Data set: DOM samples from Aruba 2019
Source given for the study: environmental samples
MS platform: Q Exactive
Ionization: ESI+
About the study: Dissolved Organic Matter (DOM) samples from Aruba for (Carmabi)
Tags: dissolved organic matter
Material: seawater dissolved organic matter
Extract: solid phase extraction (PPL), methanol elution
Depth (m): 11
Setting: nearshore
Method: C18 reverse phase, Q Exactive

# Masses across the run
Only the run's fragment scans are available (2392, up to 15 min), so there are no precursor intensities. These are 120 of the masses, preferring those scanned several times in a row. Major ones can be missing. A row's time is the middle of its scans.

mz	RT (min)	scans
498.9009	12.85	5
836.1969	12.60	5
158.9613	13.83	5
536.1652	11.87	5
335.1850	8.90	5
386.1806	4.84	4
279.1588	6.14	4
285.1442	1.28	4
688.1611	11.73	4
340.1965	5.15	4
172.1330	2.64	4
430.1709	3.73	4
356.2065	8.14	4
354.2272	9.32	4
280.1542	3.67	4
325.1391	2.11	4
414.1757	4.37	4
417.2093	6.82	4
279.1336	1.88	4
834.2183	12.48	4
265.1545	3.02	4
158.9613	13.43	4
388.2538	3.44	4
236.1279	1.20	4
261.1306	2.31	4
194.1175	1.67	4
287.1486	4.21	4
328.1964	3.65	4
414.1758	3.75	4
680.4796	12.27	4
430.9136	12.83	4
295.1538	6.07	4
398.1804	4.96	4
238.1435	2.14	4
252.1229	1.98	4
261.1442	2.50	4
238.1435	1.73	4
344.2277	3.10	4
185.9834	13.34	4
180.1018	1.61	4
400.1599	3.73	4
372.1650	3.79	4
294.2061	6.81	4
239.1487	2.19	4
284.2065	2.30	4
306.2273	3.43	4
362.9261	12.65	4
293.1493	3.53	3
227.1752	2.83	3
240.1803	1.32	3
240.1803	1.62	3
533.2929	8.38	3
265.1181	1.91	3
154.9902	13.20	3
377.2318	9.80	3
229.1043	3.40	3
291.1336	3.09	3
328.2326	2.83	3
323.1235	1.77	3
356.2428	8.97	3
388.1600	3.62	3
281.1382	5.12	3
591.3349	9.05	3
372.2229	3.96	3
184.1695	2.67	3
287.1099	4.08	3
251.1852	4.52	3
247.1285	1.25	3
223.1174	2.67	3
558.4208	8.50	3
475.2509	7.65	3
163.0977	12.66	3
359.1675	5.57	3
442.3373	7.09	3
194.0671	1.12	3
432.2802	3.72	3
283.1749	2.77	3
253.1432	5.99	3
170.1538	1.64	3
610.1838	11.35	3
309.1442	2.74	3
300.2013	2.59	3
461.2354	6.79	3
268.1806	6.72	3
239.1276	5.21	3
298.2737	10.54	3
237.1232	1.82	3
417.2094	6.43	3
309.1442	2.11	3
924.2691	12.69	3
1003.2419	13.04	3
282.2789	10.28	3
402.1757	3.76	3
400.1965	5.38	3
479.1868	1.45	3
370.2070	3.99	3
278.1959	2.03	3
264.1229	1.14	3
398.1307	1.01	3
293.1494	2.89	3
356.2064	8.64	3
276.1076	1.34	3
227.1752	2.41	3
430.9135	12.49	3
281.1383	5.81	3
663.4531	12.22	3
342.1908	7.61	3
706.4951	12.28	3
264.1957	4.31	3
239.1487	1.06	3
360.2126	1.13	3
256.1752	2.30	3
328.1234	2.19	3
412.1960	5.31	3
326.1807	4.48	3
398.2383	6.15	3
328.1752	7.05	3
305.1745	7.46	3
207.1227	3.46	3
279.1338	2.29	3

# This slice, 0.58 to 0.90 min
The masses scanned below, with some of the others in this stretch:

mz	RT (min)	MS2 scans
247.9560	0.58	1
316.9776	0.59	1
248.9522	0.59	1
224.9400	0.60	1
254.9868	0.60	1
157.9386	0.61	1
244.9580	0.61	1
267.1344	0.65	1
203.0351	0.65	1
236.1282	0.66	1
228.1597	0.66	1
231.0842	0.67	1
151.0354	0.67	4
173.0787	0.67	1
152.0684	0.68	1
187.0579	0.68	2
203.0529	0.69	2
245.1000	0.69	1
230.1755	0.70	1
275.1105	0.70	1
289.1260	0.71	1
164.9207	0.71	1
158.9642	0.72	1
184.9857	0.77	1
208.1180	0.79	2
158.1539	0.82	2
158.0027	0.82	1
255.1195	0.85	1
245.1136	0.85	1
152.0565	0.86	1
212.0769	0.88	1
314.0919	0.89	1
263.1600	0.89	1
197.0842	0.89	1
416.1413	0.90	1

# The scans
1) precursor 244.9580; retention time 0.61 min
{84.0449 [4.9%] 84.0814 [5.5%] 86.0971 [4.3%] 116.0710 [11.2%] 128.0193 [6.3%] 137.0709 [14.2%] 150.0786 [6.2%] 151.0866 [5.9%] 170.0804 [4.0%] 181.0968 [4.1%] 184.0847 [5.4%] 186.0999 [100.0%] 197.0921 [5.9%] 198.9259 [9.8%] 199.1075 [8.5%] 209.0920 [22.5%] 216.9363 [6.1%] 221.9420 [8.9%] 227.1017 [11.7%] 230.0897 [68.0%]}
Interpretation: Unknown.

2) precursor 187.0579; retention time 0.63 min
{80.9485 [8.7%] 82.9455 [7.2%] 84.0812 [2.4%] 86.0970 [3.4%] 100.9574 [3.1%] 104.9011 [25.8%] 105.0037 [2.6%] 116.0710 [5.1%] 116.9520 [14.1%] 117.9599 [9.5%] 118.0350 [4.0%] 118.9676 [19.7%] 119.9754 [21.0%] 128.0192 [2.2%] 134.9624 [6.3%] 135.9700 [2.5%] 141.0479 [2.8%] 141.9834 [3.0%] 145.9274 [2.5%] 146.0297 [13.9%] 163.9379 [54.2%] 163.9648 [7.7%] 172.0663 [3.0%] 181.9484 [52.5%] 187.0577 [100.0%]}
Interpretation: Ion formula probably C6H12NaO5+. The call may need more than this one scan. Some main peaks are unassigned, so the spectrum may be mixed.

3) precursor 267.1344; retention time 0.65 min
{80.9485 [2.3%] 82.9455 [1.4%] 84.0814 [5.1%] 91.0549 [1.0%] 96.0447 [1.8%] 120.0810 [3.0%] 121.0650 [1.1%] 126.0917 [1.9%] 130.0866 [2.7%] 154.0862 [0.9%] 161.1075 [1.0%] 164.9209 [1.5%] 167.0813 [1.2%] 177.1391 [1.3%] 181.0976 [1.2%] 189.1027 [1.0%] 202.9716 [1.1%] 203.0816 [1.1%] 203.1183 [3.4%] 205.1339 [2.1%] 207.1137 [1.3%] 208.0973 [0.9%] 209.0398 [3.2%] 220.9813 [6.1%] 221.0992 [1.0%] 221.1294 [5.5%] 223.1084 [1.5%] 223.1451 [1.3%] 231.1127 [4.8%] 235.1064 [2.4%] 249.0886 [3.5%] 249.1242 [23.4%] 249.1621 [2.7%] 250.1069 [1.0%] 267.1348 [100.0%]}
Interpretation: Precursor loses H2O to 249.1242, 2 H2O to 231.1127, CH2O2 to 221.1294, CH2O2 + H2O to 203.1183. Candidate ion formulas, none certain: C13H19N2O4+ 0.75. The first would be C13H18N2O4 as [M+H]+. Assuming C13H19N2O4+: peaks explained: 250.1069 C13H16NO4+, 249.1242 C13H17N2O3+, 231.1127 C13H15N2O2+, 223.1451 C12H19N2O2+, 223.1084 C11H15N2O3+, 221.1294 C12H17N2O2+, 208.0973 C11H14NO3+, 207.1137 C11H15N2O2+, 205.1339 C12H17N2O+, 203.1183 C12H15N2O+, 203.0816 C11H11N2O2+, 189.1027 C11H13N2O+, 181.0976 C9H13N2O2+, 177.1391 C11H17N2+, 167.0813 C8H11N2O2+, 161.1075 C10H13N2+, 154.0862 C8H12NO2+, 130.0866 C6H12NO2+, 126.0917 C7H12NO+, 121.0650 C8H9O+, 120.0810 C8H10N+, 96.0447 C5H6NO+, 91.0549 C7H7+, 84.0814 C5H10N+.

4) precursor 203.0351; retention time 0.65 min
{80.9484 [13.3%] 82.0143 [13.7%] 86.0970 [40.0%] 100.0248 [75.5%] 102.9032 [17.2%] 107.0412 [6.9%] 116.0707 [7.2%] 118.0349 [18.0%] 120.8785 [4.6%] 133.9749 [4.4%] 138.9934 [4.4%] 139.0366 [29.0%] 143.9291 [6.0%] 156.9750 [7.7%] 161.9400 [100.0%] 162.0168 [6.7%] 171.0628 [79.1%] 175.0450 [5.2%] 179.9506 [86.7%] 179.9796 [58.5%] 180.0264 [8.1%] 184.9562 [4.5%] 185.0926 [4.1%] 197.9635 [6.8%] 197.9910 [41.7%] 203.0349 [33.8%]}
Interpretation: Unassigned.

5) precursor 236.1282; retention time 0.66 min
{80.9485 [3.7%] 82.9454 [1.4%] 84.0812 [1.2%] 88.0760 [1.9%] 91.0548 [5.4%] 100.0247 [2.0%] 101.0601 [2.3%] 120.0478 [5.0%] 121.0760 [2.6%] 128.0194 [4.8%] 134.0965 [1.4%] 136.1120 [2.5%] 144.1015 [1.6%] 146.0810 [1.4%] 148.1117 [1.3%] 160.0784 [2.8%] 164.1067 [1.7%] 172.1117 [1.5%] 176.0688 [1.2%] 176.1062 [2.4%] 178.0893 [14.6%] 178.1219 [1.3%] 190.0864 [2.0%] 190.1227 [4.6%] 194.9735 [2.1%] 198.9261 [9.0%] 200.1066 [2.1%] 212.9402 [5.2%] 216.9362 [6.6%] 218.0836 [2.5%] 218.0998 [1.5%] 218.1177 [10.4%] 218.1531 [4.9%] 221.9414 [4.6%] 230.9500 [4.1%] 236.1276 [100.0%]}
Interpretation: Ion formula probably C13H18NO3+.

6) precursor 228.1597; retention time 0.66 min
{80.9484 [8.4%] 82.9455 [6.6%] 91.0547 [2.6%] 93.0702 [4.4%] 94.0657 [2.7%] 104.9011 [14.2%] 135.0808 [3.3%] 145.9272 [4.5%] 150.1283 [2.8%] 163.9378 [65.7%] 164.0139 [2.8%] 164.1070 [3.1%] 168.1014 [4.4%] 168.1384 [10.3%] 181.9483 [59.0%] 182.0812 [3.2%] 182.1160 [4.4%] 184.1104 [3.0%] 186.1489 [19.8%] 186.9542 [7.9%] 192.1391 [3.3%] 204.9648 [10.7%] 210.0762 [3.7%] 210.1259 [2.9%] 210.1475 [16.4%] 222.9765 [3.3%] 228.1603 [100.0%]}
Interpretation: Precursor loses C2H2O to 186.1489, C2H4O2 to 168.1384. By mass alone: 168.1384 C10H18NO+, 93.0702 C7H9+.

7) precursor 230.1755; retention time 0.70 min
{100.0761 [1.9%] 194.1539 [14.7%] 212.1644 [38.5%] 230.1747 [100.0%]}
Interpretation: Ion C12H24NO3+, likely [M+H]+ of C12H23NO3; structure open.
Assigned peaks:
m/z 100.0761 C5H10NO+
m/z 194.1539 C12H20NO+
m/z 212.1644 C12H22NO2+
m/z 230.1747 C12H24NO3+ precursor

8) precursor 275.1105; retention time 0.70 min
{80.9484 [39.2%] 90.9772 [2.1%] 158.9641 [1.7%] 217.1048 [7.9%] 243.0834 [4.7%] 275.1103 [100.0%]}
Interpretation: Likely inorganic or metal-containing ion.

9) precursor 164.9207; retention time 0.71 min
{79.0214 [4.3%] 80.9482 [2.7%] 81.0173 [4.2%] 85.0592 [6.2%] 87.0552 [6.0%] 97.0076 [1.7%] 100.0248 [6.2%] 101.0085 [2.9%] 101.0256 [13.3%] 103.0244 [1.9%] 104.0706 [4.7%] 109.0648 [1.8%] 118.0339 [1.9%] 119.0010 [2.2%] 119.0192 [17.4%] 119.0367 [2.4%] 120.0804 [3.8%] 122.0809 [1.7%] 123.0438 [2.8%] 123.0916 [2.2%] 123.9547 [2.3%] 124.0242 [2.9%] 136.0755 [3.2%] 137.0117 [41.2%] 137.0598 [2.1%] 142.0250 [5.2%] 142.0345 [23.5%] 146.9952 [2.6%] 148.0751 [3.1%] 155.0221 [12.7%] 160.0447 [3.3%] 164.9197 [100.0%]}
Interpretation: No annotation.

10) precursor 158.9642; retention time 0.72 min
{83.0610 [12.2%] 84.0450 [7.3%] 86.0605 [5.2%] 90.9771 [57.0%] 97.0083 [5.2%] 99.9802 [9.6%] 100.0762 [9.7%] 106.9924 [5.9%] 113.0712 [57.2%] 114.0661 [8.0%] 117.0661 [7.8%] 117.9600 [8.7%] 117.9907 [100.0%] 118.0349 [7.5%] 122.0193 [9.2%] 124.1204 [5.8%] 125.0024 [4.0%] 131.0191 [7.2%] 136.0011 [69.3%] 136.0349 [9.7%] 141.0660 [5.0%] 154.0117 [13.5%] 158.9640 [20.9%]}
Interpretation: Likely salt cluster ion.

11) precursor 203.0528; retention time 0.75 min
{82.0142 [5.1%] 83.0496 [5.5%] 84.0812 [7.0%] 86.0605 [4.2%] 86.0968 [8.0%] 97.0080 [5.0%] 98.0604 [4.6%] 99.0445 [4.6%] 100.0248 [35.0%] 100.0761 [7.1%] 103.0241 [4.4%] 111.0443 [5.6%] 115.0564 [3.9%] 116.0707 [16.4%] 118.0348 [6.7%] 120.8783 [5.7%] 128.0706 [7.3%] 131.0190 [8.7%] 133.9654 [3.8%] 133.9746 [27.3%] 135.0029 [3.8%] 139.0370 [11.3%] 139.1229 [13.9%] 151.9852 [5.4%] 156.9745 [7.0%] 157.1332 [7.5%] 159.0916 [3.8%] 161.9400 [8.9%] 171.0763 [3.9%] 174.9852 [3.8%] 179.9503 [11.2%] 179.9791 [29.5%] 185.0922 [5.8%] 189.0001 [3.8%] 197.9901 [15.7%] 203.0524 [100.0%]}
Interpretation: Precursor loses CH2O2 + H2O to 139.0370. By mass alone: 98.0604 C5H8NO+.

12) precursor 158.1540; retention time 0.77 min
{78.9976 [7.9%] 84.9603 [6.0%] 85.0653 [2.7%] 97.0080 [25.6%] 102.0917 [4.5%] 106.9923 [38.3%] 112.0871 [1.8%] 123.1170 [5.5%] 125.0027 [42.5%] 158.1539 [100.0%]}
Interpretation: Ion formula probably C9H20NO+. This scan alone may not settle the call. Some main peaks are unassigned, so the spectrum may be mixed.

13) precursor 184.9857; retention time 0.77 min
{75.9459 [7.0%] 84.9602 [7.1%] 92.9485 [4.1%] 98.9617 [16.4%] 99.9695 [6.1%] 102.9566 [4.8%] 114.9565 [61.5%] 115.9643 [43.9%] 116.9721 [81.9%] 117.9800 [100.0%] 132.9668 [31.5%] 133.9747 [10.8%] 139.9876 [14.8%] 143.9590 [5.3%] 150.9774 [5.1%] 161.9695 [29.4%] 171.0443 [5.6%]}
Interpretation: Likely inorganic or metal-containing ion.

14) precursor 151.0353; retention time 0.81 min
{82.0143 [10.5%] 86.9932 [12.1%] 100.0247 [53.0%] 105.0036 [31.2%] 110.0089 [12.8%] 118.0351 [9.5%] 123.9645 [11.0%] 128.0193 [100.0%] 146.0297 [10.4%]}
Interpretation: Likely magnesium adduct ion: MgC5H7N2O2+.

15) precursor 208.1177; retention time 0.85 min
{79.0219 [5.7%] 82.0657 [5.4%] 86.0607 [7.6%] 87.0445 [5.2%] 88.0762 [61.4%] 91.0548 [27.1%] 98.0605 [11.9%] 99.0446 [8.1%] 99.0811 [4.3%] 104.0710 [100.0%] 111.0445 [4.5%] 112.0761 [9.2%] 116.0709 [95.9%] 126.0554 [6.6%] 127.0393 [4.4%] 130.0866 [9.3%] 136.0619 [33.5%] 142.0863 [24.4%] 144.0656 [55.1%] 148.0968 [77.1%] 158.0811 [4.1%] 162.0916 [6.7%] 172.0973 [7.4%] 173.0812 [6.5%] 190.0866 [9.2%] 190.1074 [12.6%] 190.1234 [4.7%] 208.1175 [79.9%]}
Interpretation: The ion is C8H18NO5+.
Assigned peaks:
m/z 82.0657 C5H8N+
m/z 86.0607 C4H8NO+
m/z 87.0445 C4H7O2+
m/z 88.0762 C4H10NO+
m/z 91.0548 C7H7+
m/z 98.0605 C5H8NO+
m/z 99.0446 C5H7O2+
m/z 99.0811 C6H11O+
m/z 104.0710 C4H10NO2+
m/z 111.0445 C6H7O2+
m/z 112.0761 C6H10NO+
m/z 116.0709 C5H10NO2+
m/z 126.0554 C6H8NO2+
m/z 127.0393 C6H7O3+
m/z 130.0866 C6H12NO2+
m/z 142.0863 C7H12NO2+
m/z 144.0656 C6H10NO3+
m/z 148.0968 C6H14NO3+
m/z 158.0811 C7H12NO3+
m/z 172.0973 C8H14NO3+
m/z 173.0812 C8H13O4+
m/z 190.1074 C8H16NO4+
m/z 208.1175 C8H18NO5+ precursor

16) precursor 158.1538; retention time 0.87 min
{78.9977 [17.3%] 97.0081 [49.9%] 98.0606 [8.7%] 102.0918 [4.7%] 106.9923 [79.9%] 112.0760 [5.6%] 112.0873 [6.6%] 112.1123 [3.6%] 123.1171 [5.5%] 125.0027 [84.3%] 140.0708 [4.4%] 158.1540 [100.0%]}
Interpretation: Ion formula probably C9H20NO+. This scan alone may not settle the call. Some main peaks are unassigned, so the spectrum may be mixed.

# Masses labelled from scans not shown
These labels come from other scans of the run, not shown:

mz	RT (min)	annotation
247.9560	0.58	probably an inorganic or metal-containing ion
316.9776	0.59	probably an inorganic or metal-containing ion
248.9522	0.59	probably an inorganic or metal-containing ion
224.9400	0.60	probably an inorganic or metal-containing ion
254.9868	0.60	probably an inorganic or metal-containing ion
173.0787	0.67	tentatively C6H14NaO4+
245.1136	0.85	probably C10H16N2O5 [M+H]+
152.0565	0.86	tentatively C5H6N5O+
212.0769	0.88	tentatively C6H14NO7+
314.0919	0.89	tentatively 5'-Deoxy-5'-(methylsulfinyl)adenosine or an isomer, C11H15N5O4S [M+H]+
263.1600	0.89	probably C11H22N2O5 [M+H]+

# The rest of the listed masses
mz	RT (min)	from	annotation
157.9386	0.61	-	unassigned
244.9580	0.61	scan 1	unassigned
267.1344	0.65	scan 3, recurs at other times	unassigned (perhaps background, or a peak's tail)
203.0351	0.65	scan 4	unassigned
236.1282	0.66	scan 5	tentatively C13H18NO3+
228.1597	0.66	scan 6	unassigned
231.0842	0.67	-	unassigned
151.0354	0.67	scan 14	probably a magnesium adduct ion
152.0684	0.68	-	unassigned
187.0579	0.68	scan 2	tentatively C6H12NaO5+ (the spectrum may be mixed)
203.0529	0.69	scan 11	unassigned
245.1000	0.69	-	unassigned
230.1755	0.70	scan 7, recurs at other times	probably C12H23NO3 [M+H]+ (perhaps background, or a peak's tail)
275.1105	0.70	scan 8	probably an inorganic or metal-containing ion
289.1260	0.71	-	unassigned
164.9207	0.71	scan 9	unassigned
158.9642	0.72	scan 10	probably a salt cluster ion
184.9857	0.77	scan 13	probably an inorganic or metal-containing ion
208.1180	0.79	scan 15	C8H18NO5+
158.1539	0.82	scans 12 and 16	tentatively C9H20NO+ (the spectrum may be mixed)
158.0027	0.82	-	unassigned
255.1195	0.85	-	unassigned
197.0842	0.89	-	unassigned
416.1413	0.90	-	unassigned